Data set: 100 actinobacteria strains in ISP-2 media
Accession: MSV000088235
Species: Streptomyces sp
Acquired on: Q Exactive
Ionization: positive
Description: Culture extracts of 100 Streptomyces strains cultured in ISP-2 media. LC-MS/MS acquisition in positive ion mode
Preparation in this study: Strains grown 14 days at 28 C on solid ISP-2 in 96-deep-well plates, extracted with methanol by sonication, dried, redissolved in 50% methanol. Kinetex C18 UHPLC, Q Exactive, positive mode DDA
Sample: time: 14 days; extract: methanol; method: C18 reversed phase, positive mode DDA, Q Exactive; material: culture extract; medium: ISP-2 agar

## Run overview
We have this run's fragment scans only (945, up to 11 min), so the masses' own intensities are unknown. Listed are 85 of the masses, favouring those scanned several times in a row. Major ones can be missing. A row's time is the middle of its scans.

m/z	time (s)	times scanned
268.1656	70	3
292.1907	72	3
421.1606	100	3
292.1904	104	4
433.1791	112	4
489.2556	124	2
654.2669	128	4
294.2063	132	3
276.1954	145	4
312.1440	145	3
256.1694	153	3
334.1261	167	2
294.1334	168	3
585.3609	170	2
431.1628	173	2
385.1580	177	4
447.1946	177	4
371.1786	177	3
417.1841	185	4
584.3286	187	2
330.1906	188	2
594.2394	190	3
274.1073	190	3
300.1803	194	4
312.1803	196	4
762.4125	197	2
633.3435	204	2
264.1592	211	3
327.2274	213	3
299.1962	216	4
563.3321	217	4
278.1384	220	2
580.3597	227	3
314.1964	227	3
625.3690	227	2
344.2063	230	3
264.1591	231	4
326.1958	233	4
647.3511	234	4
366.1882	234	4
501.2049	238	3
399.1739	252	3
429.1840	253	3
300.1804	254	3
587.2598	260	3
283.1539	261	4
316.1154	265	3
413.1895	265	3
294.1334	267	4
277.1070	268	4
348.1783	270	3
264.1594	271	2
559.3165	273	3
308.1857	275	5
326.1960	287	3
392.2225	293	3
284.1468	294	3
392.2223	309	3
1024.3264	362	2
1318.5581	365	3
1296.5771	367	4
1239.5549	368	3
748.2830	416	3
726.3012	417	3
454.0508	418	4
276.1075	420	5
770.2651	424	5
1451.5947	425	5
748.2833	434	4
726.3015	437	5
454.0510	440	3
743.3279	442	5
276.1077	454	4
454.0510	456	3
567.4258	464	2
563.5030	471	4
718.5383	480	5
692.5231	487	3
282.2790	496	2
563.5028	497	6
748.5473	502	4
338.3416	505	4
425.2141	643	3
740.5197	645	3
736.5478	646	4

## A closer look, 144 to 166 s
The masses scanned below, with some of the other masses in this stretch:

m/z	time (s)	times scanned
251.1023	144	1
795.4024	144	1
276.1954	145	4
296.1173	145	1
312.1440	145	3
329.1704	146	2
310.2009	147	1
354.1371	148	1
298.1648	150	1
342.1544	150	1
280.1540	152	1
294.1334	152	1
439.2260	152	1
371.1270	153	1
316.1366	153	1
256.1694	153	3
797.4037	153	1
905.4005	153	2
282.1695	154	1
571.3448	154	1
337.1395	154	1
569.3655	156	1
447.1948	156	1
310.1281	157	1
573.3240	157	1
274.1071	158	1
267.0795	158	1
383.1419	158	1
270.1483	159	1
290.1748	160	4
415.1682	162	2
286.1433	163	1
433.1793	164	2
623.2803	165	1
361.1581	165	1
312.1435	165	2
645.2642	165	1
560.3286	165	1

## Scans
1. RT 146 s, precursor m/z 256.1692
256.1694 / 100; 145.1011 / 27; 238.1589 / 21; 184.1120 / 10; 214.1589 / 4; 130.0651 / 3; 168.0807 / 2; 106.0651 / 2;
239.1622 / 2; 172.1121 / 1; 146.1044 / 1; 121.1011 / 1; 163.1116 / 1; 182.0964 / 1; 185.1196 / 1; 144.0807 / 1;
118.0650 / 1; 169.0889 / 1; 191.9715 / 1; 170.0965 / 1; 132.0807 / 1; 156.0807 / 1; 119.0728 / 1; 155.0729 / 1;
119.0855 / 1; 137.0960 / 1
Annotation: Ion formula C17H22NO+; adduct and structure open.
Assigned peaks: 256.1694: C17H22NO+ (precursor); 238.1589: C17H20N+ (H2O lost); 214.1589: C15H20N+ (C2H2O lost); 184.1120: C13H14N+ (C4H8O lost); 172.1121: C12H14N+ (C5H8O lost); 168.0807: C12H10N+ (C5H12O lost); 145.1011: C11H13+; 130.0651: C9H8N+; 121.1011: C9H13+; 106.0651: C7H8N+

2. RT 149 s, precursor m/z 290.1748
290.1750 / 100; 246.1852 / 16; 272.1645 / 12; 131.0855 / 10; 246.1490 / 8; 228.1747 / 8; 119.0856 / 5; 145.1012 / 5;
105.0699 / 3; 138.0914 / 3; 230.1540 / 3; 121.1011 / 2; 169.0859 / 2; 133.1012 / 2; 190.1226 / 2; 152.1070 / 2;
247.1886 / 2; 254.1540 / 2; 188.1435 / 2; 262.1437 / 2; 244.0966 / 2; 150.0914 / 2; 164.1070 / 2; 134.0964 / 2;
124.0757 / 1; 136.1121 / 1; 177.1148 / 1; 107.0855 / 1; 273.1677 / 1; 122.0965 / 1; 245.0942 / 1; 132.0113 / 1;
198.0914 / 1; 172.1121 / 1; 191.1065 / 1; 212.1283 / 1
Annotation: Ion formula C17H24NO3+; adduct and structure open.
Assigned peaks: 290.1750: C17H24NO3+ (precursor); 272.1645: C17H22NO2+ (H2O lost); 262.1437: C15H20NO3+ (C2H4 lost); 254.1540: C17H20NO+ (2 H2O lost); 246.1852: C16H24NO+ (CO2 lost); 246.1490: C15H20NO2+ (C2H4O lost); 230.1540: C15H20NO+ (C2H4O2 lost); 228.1747: C16H22N+ (CH2O3 lost); 212.1283: C11H18NO3+ (C6H6 lost); 191.1065: C12H15O2+ (C5H9NO lost); 190.1226: C12H16NO+; 188.1435: C13H18N+; 172.1121: C12H14N+; 169.0859: C9H13O3+; 164.1070: C10H14NO+; 152.1070: C9H14NO+; 150.0914: C9H12NO+; 145.1012: C11H13+; 138.0914: C8H12NO+; 136.1121: C9H14N+; 134.0964: C9H12N+; 133.1012: C10H13+; 131.0855: C10H11+; 124.0757: C7H10NO+; 122.0965: C8H12N+; 121.1011: C9H13+; 119.0856: C9H11+; 107.0855: C8H11+; 105.0699: C8H9+

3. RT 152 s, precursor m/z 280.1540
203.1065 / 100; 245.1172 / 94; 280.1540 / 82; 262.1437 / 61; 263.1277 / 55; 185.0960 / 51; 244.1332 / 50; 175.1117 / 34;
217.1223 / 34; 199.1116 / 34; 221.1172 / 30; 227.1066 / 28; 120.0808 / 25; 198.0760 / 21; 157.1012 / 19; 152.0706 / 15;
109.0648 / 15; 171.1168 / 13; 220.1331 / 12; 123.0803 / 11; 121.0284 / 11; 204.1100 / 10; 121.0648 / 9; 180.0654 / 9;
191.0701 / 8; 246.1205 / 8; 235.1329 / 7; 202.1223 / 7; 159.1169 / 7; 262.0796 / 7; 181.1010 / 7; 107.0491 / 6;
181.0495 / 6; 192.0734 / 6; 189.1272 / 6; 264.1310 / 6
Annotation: Ion formula C15H22NO4+; adduct and structure open.
Assigned peaks: 280.1540: C15H22NO4+ (precursor); 263.1277: C15H19O4+ (NH3 lost); 262.1437: C15H20NO3+ (H2O lost); 245.1172: C15H17O3+ (H2O + NH3 lost); 244.1332: C15H18NO2+ (2 H2O lost); 235.1329: C14H19O3+ (CH3NO lost); 227.1066: C15H15O2+ (2 H2O + NH3 lost); 221.1172: C13H17O3+ (C2H5NO lost); 220.1331: C13H18NO2+ (C2H4O2 lost); 217.1223: C14H17O2+ (CH5NO2 lost); 203.1065: C13H15O2+ (C2H7NO2 lost); 202.1223: C13H16NO+ (C2H6O3 lost); 199.1116: C14H15O+; 198.0760: C9H12NO4+ (C6H10 lost); 191.0701: C11H11O3+ (C4H11NO lost); 189.1272: C13H17O+ (C2H5NO3 lost); 185.0960: C13H13O+; 181.1010: C14H13+; 181.0495: C9H9O4+ (C6H13N lost); 180.0654: C9H10NO3+; 175.1117: C12H15O+; 171.1168: C13H15+; 159.1169: C12H15+; 157.1012: C12H13+; 152.0706: C8H10NO2+; 123.0803: C8H11O+; 121.0648: C8H9O+; 121.0284: C7H5O2+; 120.0808: C8H10N+; 109.0648: C7H9O+; 107.0491: C7H7O+

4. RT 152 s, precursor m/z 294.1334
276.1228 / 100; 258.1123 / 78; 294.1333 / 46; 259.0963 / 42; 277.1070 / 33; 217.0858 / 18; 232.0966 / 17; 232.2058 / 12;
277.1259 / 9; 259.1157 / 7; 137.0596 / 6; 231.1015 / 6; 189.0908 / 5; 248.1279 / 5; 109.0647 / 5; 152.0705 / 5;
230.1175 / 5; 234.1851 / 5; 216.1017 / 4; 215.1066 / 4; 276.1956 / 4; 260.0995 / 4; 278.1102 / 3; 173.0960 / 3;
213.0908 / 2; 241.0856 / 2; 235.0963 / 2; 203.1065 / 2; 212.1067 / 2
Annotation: Ion formula C15H20NO5+; adduct and structure open.
Assigned peaks: 294.1333: C15H20NO5+ (precursor); 277.1070: C15H17O5+ (NH3 lost); 276.1228: C15H18NO4+ (H2O lost); 259.0963: C15H15O4+ (H2O + NH3 lost); 258.1123: C15H16NO3+ (2 H2O lost); 248.1279: C14H18NO3+ (CH2O2 lost); 232.0966: C13H14NO3+ (C2H6O2 lost); 231.1015: C14H15O3+ (CH5NO2 lost); 230.1175: C14H16NO2+ (CH2O2 + H2O lost); 217.0858: C13H13O3+ (C2H7NO2 lost); 216.1017: C13H14NO2+ (C2H6O3 lost); 215.1066: C14H15O2+ (CH5NO3 lost); 189.0908: C12H13O2+; 152.0705: C8H10NO2+; 137.0596: C8H9O2+; 109.0647: C7H9O+

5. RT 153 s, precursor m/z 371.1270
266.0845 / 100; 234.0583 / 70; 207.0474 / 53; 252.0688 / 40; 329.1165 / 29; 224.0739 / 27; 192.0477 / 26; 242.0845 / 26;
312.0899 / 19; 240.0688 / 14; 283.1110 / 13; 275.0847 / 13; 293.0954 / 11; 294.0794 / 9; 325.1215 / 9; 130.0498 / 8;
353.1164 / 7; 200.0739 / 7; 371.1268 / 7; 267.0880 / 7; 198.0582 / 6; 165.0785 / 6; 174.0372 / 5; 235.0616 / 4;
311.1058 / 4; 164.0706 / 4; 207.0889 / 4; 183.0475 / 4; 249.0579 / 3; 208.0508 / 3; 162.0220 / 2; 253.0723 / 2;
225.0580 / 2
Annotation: C16H23N2O6S+; most likely C16H22N2O6S as [M+H]+. No structure assigned. Class: Carboxylic acids and derivatives.
Assigned peaks: 371.1268: C16H23N2O6S+ (precursor); 353.1164: C16H21N2O5S+ (H2O lost); 329.1165: C14H21N2O5S+ (C2H2O lost); 325.1215: C15H21N2O4S+ (CH2O2 lost); 312.0899: C14H18NO5S+ (C2H5NO lost); 311.1058: C14H19N2O4S+ (C2H4O2 lost); 294.0794: C14H16NO4S+ (C2H7NO2 lost); 293.0954: C14H17N2O3S+ (C2H6O3 lost); 283.1110: C13H19N2O3S+ (C3H4O3 lost); 275.0847: C14H15N2O2S+; 266.0845: C13H16NO3S+; 252.0688: C12H14NO3S+; 242.0845: C11H16NO3S+; 240.0688: C11H14NO3S+; 234.0583: C12H12NO2S+; 224.0739: C11H14NO2S+; 207.0474: C11H11O2S+; 200.0739: C9H14NO2S+; 198.0582: C9H12NO2S+; 192.0477: C10H10NOS+; 174.0372: C10H8NS+; 164.0706: C9H10NO2+; 130.0498: C5H8NO3+

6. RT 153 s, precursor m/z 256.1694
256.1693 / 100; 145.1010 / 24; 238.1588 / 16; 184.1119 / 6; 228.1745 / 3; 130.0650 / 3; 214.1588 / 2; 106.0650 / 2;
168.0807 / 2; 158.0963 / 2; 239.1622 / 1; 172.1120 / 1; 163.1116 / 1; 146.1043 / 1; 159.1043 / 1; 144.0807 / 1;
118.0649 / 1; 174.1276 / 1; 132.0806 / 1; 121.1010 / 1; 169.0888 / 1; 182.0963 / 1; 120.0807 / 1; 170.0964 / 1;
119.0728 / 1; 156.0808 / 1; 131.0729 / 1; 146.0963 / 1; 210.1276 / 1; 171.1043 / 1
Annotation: Ion formula C17H22NO+; adduct and structure open.
Assigned peaks: 256.1693: C17H22NO+ (precursor); 238.1588: C17H20N+ (H2O lost); 228.1745: C16H22N+ (CO lost); 214.1588: C15H20N+ (C2H2O lost); 184.1119: C13H14N+ (C4H8O lost); 172.1120: C12H14N+ (C5H8O lost); 168.0807: C12H10N+ (C5H12O lost); 163.1116: C11H15O+ (C6H7N lost); 158.0963: C11H12N+ (C6H10O lost); 145.1010: C11H13+; 144.0807: C10H10N+; 130.0650: C9H8N+; 106.0650: C7H8N+

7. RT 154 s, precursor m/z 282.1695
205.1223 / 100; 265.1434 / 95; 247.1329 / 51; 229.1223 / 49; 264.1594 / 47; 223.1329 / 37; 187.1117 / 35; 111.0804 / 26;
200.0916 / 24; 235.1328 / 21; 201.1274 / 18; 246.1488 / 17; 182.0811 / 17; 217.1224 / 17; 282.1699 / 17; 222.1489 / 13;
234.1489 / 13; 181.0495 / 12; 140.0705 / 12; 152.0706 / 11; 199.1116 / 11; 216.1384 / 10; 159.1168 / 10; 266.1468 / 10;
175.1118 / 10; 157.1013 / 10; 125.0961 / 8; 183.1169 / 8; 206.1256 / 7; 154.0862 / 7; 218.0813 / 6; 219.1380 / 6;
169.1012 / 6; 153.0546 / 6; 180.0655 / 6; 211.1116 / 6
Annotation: Ion formula C15H24NO4+; adduct and structure open.
Assigned peaks: 282.1699: C15H24NO4+ (precursor); 265.1434: C15H21O4+ (NH3 lost); 264.1594: C15H22NO3+ (H2O lost); 247.1329: C15H19O3+ (H2O + NH3 lost); 246.1488: C15H20NO2+ (2 H2O lost); 235.1328: C14H19O3+ (CH5NO lost); 234.1489: C14H20NO2+ (CH4O2 lost); 229.1223: C15H17O2+ (2 H2O + NH3 lost); 223.1329: C13H19O3+ (C2H5NO lost); 222.1489: C13H20NO2+ (C2H4O2 lost); 219.1380: C14H19O2+ (CH5NO2 lost); 217.1224: C14H17O2+; 216.1384: C14H18NO+; 211.1116: C15H15O+; 205.1223: C13H17O2+ (C2H7NO2 lost); 201.1274: C14H17O+; 200.0916: C9H14NO4+ (C6H10 lost); 199.1116: C14H15O+; 187.1117: C13H15O+; 183.1169: C14H15+; 182.0811: C9H12NO3+; 181.0495: C9H9O4+; 180.0655: C9H10NO3+; 175.1118: C12H15O+; 169.1012: C13H13+; 159.1168: C12H15+; 157.1013: C12H13+; 154.0862: C8H12NO2+; 153.0546: C8H9O3+; 152.0706: C8H10NO2+; 140.0705: C7H10NO2+; 125.0961: C8H13O+; 111.0804: C7H11O+

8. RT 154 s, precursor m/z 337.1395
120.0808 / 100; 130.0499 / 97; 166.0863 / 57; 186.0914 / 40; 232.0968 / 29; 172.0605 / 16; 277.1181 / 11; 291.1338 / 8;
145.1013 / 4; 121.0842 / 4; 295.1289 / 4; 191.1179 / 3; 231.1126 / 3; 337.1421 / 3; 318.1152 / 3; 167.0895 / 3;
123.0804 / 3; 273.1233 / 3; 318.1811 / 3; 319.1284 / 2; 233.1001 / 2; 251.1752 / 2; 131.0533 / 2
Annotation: C16H21N2O6+; most likely C16H20N2O6 as [M+H]+. No structure assigned. Class: Carboxylic acids and derivatives.
Assigned peaks: 337.1421: C16H21N2O6+ (precursor); 291.1338: C15H19N2O4+ (CH2O2 lost); 277.1181: C14H17N2O4+ (C2H4O2 lost); 232.0968: C13H14NO3+; 186.0914: C12H12NO+; 172.0605: C7H10NO4+; 166.0863: C9H12NO2+; 145.1013: C11H13+; 130.0499: C5H8NO3+; 120.0808: C8H10N+
Possible structures for C16H20N2O6 [M+H]+ (probability): CC(=O)NC(CCC(=O)NC(Cc1ccccc1)C(=O)O)C(=O)O (in silico), p=0.19; not listed, p=0.81

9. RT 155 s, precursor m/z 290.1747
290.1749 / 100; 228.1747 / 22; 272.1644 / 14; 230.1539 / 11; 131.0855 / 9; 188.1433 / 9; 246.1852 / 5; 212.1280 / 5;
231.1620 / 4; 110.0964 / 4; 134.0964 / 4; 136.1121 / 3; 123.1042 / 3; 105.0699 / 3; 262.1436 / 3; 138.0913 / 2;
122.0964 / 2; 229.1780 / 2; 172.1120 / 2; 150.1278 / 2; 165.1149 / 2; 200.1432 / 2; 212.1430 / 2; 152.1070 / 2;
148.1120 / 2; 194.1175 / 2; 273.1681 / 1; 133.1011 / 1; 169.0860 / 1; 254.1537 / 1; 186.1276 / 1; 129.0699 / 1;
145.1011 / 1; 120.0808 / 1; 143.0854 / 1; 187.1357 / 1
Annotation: Ion formula C17H24NO3+; adduct and structure open.
Assigned peaks: 290.1749: C17H24NO3+ (precursor); 272.1644: C17H22NO2+ (H2O lost); 262.1436: C15H20NO3+ (C2H4 lost); 254.1537: C17H20NO+ (2 H2O lost); 246.1852: C16H24NO+ (CO2 lost); 231.1620: C15H21NO+•; 230.1539: C15H20NO+ (C2H4O2 lost); 228.1747: C16H22N+ (CH2O3 lost); 212.1430: C15H18N+ (C2H6O3 lost); 212.1280: C11H18NO3+ (C6H6 lost); 200.1432: C14H18N+ (C3H6O3 lost); 194.1175: C11H16NO2+ (C6H8O lost); 188.1433: C13H18N+; 186.1276: C13H16N+; 172.1120: C12H14N+; 169.0860: C9H13O3+; 152.1070: C9H14NO+; 150.1278: C10H16N+; 148.1120: C10H14N+; 138.0913: C8H12NO+; 136.1121: C9H14N+; 134.0964: C9H12N+; 133.1011: C10H13+; 131.0855: C10H11+; 122.0964: C8H12N+; 110.0964: C7H12N+; 105.0699: C8H9+

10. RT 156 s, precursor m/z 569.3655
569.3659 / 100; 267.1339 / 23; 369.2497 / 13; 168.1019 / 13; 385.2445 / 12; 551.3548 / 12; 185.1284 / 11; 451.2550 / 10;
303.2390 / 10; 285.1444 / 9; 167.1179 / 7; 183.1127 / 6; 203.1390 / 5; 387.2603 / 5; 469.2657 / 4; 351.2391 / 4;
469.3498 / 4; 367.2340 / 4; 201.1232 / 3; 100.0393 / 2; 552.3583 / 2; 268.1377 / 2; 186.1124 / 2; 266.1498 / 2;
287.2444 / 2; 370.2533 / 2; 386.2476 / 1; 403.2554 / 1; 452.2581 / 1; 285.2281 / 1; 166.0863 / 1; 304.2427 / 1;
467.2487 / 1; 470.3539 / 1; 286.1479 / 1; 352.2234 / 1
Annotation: C27H49N6O7+; most likely C27H48N6O7 as [M+H]+. No structure assigned.
Assigned peaks: 569.3659: C27H49N6O7+ (precursor); 551.3548: C27H47N6O6+ (H2O lost); 469.3498: C23H45N6O4+; 469.2657: C22H37N4O7+; 451.2550: C22H35N4O6+; 403.2554: C18H35N4O6+; 387.2603: C18H35N4O5+; 385.2445: C18H33N4O5+; 369.2497: C18H33N4O4+; 367.2340: C18H31N4O4+; 303.2390: C14H31N4O3+; 287.2444: C14H31N4O2+; 285.2281: C14H29N4O2+; 266.1498: C13H20N3O3+; 203.1390: C9H19N2O3+; 201.1232: C9H17N2O3+; 186.1124: C9H16NO3+; 185.1284: C9H17N2O2+; 183.1127: C9H15N2O2+; 168.1019: C9H14NO2+; 167.1179: C9H15N2O+; 100.0393: C4H6NO2+

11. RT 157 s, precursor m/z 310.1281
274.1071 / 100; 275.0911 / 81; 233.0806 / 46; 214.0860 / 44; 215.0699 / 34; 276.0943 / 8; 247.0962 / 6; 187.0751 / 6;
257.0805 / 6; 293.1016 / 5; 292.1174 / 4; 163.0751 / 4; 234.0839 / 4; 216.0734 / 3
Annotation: Ion formula C15H20NO6+; adduct and structure open.
Assigned peaks: 293.1016: C15H17O6+ (NH3 lost); 292.1174: C15H18NO5+ (H2O lost); 275.0911: C15H15O5+ (H2O + NH3 lost); 274.1071: C15H16NO4+ (2 H2O lost); 257.0805: C15H13O4+ (2 H2O + NH3 lost); 247.0962: C14H15O4+ (CH5NO2 lost); 233.0806: C13H13O4+ (C2H7NO2 lost); 215.0699: C13H11O3+; 214.0860: C13H12NO2+; 187.0751: C12H11O2+

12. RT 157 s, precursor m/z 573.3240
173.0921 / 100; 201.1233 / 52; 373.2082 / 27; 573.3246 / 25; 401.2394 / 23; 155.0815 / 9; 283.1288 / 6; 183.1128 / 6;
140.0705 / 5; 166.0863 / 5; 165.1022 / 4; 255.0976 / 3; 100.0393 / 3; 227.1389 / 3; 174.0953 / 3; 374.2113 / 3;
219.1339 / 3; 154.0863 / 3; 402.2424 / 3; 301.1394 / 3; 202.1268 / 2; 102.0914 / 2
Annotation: C25H45N6O9+; most likely C25H44N6O9 as [M+H]+. No structure assigned.
Assigned peaks: 573.3246: C25H45N6O9+ (precursor); 401.2394: C18H33N4O6+; 373.2082: C16H29N4O6+; 201.1233: C9H17N2O3+; 183.1128: C9H15N2O2+; 173.0921: C7H13N2O3+; 166.0863: C9H12NO2+; 155.0815: C7H11N2O2+; 140.0705: C7H10NO2+
Possible structures for C25H44N6O9 [M+H]+ (probability): O=C1CCC(=O)N(O)CCCCCNC(=O)CCC(=O)N(O)CCCCNC(=O)CCC(=O)N(O)CCCCN1, p=0.18; O=C1CCC(=O)N(O)CCCCCNC(=O)CCC(=O)N(O)CCCNC(=O)CCC(=O)N(O)CCCCCN1 (in silico), p=0.07; not listed, p=0.75

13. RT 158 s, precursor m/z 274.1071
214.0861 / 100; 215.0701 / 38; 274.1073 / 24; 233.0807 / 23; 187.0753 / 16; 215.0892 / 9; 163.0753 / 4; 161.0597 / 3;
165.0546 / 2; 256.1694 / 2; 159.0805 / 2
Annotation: Ion formula C15H16NO4+; adduct and structure open.
Assigned peaks: 274.1073: C15H16NO4+ (precursor); 233.0807: C13H13O4+ (C2H3N lost); 215.0701: C13H11O3+ (C2H5NO lost); 214.0861: C13H12NO2+ (C2H4O2 lost); 187.0753: C12H11O2+ (C3H5NO2 lost); 163.0753: C10H11O2+

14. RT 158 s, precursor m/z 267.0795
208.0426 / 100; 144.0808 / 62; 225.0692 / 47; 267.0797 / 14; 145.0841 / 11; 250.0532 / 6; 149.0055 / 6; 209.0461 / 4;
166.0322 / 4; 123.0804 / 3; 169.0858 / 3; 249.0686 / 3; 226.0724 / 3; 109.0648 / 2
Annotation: C12H15N2O3S+; most likely C12H14N2O3S as [M+H]+. No structure assigned.
Assigned peaks: 267.0797: C12H15N2O3S+ (precursor); 250.0532: C12H12NO3S+ (NH3 lost); 225.0692: C10H13N2O2S+ (C2H2O lost); 208.0426: C10H10NO2S+ (C2H5NO lost); 149.0055: C8H5OS+; 144.0808: C10H10N+

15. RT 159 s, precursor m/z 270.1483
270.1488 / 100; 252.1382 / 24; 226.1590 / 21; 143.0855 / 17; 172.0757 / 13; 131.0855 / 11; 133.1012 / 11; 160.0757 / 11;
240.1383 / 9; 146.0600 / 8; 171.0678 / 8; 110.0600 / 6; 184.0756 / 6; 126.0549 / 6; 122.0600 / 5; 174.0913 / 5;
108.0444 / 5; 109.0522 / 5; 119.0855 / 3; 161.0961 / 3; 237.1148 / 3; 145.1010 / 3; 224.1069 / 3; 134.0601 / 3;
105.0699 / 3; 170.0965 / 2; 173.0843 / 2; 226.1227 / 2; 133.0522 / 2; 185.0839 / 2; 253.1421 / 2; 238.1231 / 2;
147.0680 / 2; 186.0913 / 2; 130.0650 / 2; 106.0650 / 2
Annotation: Ion formula C17H20NO2+; adduct and structure open.
Assigned peaks: 270.1488: C17H20NO2+ (precursor); 252.1382: C17H18NO+ (H2O lost); 240.1383: C16H18NO+ (CH2O lost); 238.1231: C16H16NO+ (CH4O lost); 237.1148: C16H15NO+•; 226.1590: C16H20N+ (CO2 lost); 226.1227: C15H16NO+ (C2H4O lost); 224.1069: C15H14NO+ (C2H6O lost); 186.0913: C12H12NO+ (C5H8O lost); 184.0756: C12H10NO+ (C5H10O lost); 174.0913: C11H12NO+ (C6H8O lost); 172.0757: C11H10NO+ (C6H10O lost); 171.0678: C11H9NO+•; 170.0965: C12H12N+; 161.0961: C11H13O+; 160.0757: C10H10NO+; 146.0600: C9H8NO+; 145.1010: C11H13+; 143.0855: C11H11+; 134.0601: C8H8NO+; 133.1012: C10H13+; 131.0855: C10H11+; 130.0650: C9H8N+; 126.0549: C6H8NO2+; 122.0600: C7H8NO+; 119.0855: C9H11+; 110.0600: C6H8NO+; 109.0522: C6H7NO+•; 108.0444: C6H6NO+; 106.0650: C7H8N+; 105.0699: C8H9+

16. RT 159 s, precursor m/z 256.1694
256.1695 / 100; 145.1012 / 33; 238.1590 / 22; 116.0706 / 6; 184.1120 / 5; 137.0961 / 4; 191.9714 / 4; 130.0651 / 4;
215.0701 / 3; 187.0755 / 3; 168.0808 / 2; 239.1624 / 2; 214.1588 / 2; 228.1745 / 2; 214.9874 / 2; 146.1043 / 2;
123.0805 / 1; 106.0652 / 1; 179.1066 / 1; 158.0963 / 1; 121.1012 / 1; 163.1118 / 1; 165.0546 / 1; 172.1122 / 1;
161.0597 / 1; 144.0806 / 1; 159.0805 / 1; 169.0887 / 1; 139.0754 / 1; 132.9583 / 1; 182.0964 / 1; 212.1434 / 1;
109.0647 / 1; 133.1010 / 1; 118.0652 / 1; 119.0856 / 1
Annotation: Ion formula C17H22NO+; adduct and structure open.
Assigned peaks: 256.1695: C17H22NO+ (precursor); 238.1590: C17H20N+ (H2O lost); 228.1745: C16H22N+ (CO lost); 214.1588: C15H20N+ (C2H2O lost); 184.1120: C13H14N+ (C4H8O lost); 168.0808: C12H10N+ (C5H12O lost); 158.0963: C11H12N+ (C6H10O lost); 145.1012: C11H13+; 137.0961: C9H13O+; 130.0651: C9H8N+; 123.0805: C8H11O+; 121.1012: C9H13+; 106.0652: C7H8N+

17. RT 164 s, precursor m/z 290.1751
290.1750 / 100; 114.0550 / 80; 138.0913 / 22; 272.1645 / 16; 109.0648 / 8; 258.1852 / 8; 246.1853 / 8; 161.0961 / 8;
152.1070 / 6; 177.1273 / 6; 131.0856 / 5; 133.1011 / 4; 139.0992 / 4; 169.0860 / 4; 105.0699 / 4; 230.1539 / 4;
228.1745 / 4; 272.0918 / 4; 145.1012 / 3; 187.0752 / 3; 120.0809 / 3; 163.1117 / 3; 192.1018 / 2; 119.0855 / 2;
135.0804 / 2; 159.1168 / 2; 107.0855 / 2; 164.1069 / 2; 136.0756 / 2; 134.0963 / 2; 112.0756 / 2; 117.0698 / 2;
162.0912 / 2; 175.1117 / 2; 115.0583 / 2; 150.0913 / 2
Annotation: Ion formula C17H24NO3+; adduct and structure open.
Assigned peaks: 290.1750: C17H24NO3+ (precursor); 272.1645: C17H22NO2+ (H2O lost); 246.1853: C16H24NO+ (CO2 lost); 230.1539: C15H20NO+ (C2H4O2 lost); 228.1745: C16H22N+ (CH2O3 lost); 177.1273: C12H17O+; 169.0860: C9H13O3+; 161.0961: C11H13O+; 152.1070: C9H14NO+; 145.1012: C11H13+; 138.0913: C8H12NO+; 133.1011: C10H13+; 131.0856: C10H11+; 114.0550: C5H8NO2+; 109.0648: C7H9O+; 105.0699: C8H9+

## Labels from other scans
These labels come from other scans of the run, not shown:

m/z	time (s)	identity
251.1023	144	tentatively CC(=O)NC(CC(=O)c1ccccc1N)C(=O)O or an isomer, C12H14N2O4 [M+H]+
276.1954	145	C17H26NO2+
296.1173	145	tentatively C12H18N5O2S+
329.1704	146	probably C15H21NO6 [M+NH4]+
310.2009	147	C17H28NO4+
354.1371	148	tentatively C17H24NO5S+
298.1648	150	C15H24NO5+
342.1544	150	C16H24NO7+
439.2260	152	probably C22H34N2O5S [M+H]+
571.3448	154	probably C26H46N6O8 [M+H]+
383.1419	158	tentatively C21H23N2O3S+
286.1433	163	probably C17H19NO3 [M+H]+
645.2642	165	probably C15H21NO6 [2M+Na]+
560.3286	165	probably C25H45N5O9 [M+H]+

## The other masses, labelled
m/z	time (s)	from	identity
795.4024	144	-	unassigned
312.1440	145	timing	probably [M+H]+ of the molecule that gives 329.1704 (C15H21NO6)
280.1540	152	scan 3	C15H22NO4+
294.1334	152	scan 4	C15H20NO5+
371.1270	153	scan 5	probably C16H22N2O6S [M+H]+
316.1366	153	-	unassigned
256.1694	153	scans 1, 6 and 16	C17H22NO+
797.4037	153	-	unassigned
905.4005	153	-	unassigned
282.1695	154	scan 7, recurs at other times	C15H24NO4+ (perhaps background, or a peak's tail)
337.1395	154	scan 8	probably C16H20N2O6 [M+H]+
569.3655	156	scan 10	probably C27H48N6O7 [M+H]+
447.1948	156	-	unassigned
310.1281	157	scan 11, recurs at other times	C15H20NO6+ (perhaps background, or a peak's tail)
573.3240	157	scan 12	probably C25H44N6O9 [M+H]+
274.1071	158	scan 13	C15H16NO4+
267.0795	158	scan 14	probably C12H14N2O3S [M+H]+
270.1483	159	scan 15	C17H20NO2+
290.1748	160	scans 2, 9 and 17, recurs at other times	C17H24NO3+ (perhaps background, or a peak's tail)
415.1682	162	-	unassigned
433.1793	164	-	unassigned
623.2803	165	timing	probably [2M+H]+ of the molecule that gives 645.2642 (C15H21NO6)
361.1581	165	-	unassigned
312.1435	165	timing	probably [M+H]+ of the molecule that gives 645.2642 (C15H21NO6)

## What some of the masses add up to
- At 146 s, 2 masses probably come from one molecule, C15H21NO6: 329.1704 [M+NH4]+ and 312.1440 [M+H]+.
- At 165 s, 3 masses probably come from one molecule, C15H21NO6: 645.2642 [2M+Na]+, 312.1435 [M+H]+ and 623.2803 [2M+H]+.